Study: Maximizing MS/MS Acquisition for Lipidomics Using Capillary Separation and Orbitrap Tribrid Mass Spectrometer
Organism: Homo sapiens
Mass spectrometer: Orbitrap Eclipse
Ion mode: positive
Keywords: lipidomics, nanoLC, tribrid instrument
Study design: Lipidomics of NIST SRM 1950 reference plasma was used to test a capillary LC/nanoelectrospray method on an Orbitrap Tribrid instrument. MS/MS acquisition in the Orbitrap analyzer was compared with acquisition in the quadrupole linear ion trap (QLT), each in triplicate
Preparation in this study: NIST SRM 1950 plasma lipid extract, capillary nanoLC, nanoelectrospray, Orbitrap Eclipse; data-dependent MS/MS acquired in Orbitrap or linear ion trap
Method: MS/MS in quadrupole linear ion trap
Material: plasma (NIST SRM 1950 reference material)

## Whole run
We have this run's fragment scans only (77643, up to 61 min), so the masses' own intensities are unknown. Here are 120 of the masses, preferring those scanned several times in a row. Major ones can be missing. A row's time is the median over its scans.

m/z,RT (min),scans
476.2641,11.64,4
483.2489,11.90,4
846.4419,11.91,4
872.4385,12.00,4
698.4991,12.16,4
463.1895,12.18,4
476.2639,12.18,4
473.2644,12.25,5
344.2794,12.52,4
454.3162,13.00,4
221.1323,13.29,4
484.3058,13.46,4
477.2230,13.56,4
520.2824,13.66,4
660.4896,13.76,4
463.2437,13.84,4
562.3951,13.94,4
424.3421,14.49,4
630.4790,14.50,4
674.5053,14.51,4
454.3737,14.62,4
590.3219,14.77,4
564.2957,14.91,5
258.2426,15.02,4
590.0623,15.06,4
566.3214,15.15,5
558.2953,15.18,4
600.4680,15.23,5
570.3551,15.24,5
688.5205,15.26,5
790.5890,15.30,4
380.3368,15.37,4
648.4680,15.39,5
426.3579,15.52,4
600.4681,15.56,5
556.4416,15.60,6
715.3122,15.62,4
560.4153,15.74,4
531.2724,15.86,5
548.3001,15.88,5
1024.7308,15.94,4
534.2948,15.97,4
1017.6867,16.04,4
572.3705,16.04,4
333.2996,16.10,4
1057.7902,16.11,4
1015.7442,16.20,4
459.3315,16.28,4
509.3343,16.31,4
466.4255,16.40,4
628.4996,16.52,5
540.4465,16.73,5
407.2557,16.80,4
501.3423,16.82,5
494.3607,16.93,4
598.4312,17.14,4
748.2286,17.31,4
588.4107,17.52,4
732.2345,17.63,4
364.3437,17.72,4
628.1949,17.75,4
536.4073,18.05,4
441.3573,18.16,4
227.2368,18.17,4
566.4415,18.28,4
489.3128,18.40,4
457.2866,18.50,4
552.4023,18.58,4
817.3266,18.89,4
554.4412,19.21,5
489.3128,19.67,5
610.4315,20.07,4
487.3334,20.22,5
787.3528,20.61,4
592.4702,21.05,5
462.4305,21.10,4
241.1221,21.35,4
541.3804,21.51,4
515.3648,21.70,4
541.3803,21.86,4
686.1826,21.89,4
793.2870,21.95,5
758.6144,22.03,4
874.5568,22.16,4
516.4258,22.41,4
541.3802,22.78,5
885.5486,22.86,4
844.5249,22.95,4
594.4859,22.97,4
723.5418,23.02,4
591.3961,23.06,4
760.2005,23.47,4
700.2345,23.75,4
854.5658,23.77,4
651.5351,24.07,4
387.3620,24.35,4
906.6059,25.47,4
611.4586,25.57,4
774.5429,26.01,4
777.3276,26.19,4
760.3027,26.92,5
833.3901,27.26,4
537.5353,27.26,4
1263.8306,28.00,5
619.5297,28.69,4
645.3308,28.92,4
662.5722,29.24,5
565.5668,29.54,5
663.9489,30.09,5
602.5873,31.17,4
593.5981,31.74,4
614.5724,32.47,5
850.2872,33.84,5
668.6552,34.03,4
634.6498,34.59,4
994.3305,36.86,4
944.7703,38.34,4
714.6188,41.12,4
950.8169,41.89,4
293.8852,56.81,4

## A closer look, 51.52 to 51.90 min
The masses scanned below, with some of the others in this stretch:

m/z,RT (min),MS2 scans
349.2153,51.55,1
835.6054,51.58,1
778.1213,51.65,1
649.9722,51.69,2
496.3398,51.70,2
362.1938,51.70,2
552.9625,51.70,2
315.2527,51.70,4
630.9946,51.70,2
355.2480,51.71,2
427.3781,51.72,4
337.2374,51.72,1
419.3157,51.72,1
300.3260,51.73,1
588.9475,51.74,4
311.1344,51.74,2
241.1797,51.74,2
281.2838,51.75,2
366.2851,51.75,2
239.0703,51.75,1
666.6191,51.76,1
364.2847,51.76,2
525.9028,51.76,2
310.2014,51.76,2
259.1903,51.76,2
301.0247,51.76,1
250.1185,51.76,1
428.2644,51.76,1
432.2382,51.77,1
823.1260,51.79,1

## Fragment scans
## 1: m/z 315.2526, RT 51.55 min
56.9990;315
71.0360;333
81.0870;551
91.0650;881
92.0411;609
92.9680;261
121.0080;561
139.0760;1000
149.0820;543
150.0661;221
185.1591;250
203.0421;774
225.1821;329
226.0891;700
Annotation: Not annotated.

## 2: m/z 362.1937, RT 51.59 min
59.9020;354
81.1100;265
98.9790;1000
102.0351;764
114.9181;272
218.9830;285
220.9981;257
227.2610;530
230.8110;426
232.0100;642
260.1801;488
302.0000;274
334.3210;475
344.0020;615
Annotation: Not annotated.

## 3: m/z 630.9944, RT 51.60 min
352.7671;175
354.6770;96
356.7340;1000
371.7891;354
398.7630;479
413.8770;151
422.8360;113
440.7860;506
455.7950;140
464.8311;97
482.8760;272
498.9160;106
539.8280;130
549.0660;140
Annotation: Reads as inorganic or metal-containing ion.

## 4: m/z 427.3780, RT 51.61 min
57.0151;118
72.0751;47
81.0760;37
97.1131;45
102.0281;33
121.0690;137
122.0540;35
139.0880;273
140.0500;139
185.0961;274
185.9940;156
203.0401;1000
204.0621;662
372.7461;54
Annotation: Ion formula C26H51O4+; adduct and structure open. A better scan would help confirm this. Much of the strong signal is not assigned to this ion.

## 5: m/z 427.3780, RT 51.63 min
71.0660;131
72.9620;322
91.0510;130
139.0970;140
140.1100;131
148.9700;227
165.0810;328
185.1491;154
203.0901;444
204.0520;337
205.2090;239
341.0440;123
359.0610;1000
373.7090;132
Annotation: Ion formula C26H51O4+; adduct and structure open. A better scan would help confirm this. Much of the strong signal is not assigned to this ion.

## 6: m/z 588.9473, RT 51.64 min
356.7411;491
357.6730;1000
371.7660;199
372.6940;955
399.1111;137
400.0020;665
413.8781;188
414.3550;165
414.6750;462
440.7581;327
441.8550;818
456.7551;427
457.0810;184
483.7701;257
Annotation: Reads as inorganic or metal-containing ion.

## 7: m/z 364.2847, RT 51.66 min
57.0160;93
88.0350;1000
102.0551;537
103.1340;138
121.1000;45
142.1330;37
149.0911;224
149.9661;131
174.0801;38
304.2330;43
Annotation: Best ion formula, uncertain: C22H38NO3+. Much of the strong signal is not assigned to this ion.

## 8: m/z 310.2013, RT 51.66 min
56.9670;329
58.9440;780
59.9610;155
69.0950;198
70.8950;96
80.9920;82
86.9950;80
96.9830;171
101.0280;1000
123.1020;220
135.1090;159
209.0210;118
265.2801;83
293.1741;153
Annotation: Best ion formula, uncertain: C17H28NO4+. Much of the strong signal is not assigned to this ion.

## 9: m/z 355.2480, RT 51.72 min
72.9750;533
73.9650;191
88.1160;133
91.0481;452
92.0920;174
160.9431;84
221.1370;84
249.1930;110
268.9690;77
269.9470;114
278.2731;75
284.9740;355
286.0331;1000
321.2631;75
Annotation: Reads as siloxane background ion. A better scan would help confirm this.

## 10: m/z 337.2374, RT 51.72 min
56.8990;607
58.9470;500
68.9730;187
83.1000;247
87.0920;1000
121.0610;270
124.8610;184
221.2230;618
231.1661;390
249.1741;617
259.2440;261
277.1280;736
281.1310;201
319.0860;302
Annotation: Best ion formula, uncertain: C20H33O4+. Much of the strong signal is not assigned to this ion.

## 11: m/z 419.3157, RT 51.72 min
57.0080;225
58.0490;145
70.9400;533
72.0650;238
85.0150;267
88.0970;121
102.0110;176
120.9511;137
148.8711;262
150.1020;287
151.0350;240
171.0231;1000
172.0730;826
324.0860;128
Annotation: Best ion formula, uncertain: C26H43O4+. Much of the strong signal is not assigned to this ion.

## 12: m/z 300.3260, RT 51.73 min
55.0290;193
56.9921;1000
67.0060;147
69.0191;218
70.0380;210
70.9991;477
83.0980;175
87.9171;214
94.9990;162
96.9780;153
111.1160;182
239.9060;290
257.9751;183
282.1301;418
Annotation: Unassigned.

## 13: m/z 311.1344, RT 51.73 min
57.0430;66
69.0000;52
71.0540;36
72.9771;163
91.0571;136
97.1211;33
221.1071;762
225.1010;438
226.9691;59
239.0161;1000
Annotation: Reads as siloxane background ion. A better scan would help confirm this.

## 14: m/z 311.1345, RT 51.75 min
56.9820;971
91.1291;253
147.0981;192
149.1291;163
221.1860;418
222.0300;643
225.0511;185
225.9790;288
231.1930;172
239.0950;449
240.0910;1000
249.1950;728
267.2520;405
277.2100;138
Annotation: Reads as siloxane background ion. A better scan would help confirm this.

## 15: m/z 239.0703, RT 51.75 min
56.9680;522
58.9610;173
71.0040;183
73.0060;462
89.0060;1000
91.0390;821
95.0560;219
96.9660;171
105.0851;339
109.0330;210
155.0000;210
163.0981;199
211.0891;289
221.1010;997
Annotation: Unknown.

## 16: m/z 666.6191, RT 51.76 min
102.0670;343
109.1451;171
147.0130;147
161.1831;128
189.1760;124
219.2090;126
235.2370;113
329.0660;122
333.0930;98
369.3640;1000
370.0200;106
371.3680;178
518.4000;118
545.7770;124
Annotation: Ion formula C45H80NO2+; adduct and structure open. A better scan would help confirm this. Much of the strong signal is not assigned to this ion.

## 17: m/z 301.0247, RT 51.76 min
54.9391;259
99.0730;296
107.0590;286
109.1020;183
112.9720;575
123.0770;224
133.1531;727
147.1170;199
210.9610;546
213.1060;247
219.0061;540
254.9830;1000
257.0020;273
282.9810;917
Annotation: Precursor loses C2H6O to 254.9830.

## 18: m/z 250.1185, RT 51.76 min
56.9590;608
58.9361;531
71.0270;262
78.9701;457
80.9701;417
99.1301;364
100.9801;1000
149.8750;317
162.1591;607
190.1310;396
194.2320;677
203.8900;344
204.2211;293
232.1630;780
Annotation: Unknown.

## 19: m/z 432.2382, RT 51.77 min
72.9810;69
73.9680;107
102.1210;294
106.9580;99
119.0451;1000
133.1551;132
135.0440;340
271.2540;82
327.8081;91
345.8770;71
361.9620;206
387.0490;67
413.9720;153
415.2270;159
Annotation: Best ion formula, uncertain: C24H34NO6+. Much of the strong signal is not assigned to this ion.

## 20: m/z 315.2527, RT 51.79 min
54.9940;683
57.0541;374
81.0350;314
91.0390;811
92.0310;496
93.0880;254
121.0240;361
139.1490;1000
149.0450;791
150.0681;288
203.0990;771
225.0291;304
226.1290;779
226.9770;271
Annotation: Best ion formula, uncertain: C18H35O4+. Much of the strong signal is not assigned to this ion.

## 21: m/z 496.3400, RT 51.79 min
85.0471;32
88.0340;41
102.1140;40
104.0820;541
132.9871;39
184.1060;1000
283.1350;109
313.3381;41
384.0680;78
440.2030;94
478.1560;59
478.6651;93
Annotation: Best ion formula, uncertain: C24H51NO7P+. A better scan would help confirm this. Much of the strong signal is not assigned to this ion.

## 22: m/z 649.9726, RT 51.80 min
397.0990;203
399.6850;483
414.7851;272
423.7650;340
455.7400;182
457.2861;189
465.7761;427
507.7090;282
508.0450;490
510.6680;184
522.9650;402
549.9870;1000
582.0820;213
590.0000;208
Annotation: Reads as inorganic or metal-containing ion.

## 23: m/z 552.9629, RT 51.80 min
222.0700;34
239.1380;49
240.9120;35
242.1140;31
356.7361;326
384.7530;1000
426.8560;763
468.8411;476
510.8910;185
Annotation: Reads as inorganic or metal-containing ion. A better scan would help confirm this.

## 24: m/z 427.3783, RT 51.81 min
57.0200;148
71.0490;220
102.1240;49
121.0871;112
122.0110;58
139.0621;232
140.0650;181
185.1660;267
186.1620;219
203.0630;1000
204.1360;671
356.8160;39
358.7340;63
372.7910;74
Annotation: Ion formula C26H51O4+; adduct and structure open. A better scan would help confirm this. Much of the strong signal is not assigned to this ion.

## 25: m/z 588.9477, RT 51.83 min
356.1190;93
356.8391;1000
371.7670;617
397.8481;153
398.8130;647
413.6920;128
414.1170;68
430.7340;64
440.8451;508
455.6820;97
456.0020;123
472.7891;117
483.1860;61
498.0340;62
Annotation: Reads as inorganic or metal-containing ion.

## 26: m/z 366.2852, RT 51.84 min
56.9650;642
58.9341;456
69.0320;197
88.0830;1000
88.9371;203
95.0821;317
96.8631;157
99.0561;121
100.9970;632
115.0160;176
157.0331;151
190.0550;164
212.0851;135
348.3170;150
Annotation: Best ion formula, uncertain: C18H40NO6+. A better scan would help confirm this. Much of the strong signal is not assigned to this ion.

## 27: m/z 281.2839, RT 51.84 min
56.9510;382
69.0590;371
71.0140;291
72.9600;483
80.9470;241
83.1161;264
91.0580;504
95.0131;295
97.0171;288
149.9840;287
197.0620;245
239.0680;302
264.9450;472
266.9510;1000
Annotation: Unassigned.

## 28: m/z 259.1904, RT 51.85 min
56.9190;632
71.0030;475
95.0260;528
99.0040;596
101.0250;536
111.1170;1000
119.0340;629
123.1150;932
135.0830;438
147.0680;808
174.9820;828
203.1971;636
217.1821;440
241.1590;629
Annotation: Best ion formula, uncertain: C14H27O4+. Much of the strong signal is not assigned to this ion.

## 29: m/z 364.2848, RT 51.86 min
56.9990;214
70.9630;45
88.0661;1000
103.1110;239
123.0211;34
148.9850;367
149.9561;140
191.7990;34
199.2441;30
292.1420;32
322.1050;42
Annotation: Best ion formula, uncertain: C22H38NO3+. Much of the strong signal is not assigned to this ion.

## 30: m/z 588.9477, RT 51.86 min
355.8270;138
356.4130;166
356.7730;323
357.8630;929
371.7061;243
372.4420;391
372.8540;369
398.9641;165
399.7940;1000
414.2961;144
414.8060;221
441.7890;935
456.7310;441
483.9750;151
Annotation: Reads as inorganic or metal-containing ion.

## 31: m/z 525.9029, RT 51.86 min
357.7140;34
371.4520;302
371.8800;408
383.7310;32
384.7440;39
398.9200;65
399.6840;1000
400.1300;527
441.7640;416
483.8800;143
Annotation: Reads as inorganic or metal-containing ion.

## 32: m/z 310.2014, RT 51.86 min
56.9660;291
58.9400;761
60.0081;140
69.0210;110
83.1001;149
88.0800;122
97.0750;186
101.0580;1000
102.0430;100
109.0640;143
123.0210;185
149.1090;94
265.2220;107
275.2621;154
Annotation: Best ion formula, uncertain: C17H28NO4+. Much of the strong signal is not assigned to this ion.

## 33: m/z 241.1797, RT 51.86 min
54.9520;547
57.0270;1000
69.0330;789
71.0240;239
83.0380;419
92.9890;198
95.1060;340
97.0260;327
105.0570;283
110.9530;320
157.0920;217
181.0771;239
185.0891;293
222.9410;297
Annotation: Best ion formula, uncertain: C14H25O3+. Much of the strong signal is not assigned to this ion.

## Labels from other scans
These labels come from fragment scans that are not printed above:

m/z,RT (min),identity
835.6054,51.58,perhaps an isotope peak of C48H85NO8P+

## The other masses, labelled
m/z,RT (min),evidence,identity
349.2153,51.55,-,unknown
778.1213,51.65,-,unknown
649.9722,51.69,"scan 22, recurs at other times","probably an inorganic or metal-containing ion (perhaps background, or a peak's tail)"
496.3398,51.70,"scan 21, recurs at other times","tentatively C24H51NO7P+ (the spectrum may be mixed) (perhaps background, or a peak's tail)"
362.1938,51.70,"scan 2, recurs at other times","unknown (perhaps background, or a peak's tail)"
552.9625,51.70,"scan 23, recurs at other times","probably an inorganic or metal-containing ion (perhaps background, or a peak's tail)"
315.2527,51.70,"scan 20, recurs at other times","tentatively C18H35O4+ (the spectrum may be mixed) (perhaps background, or a peak's tail)"
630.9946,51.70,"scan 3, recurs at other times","probably an inorganic or metal-containing ion (perhaps background, or a peak's tail)"
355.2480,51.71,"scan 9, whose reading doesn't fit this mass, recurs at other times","unknown (perhaps background, or a peak's tail)"
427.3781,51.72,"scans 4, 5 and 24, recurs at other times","probably C26H51O4+ (the spectrum may be mixed) (perhaps background, or a peak's tail)"
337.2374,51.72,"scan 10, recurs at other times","tentatively C20H33O4+ (the spectrum may be mixed) (perhaps background, or a peak's tail)"
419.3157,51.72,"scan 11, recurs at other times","tentatively C26H43O4+ (the spectrum may be mixed) (perhaps background, or a peak's tail)"
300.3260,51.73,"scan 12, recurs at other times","unknown (perhaps background, or a peak's tail)"
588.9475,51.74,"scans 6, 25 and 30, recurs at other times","probably an inorganic or metal-containing ion (perhaps background, or a peak's tail)"
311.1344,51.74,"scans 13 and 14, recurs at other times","probably a siloxane background ion (perhaps background, or a peak's tail)"
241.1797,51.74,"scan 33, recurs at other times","tentatively C14H25O3+ (the spectrum may be mixed) (perhaps background, or a peak's tail)"
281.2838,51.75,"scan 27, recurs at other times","unknown (perhaps background, or a peak's tail)"
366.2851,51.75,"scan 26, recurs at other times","tentatively C18H40NO6+ (the spectrum may be mixed) (perhaps background, or a peak's tail)"
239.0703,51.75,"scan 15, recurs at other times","unknown (perhaps background, or a peak's tail)"
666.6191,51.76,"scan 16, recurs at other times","probably C45H80NO2+ (the spectrum may be mixed) (perhaps background, or a peak's tail)"
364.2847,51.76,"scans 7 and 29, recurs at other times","tentatively C22H38NO3+ (the spectrum may be mixed) (perhaps background, or a peak's tail)"
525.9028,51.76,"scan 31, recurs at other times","probably an inorganic or metal-containing ion (perhaps background, or a peak's tail)"
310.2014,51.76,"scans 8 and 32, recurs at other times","tentatively C17H28NO4+ (the spectrum may be mixed) (perhaps background, or a peak's tail)"
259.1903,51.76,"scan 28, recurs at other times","tentatively C14H27O4+ (the spectrum may be mixed) (perhaps background, or a peak's tail)"
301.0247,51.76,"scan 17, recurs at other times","unknown (perhaps background, or a peak's tail)"
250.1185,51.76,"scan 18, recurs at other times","unknown (perhaps background, or a peak's tail)"
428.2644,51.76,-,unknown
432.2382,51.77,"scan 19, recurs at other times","tentatively C24H34NO6+ (the spectrum may be mixed) (perhaps background, or a peak's tail)"
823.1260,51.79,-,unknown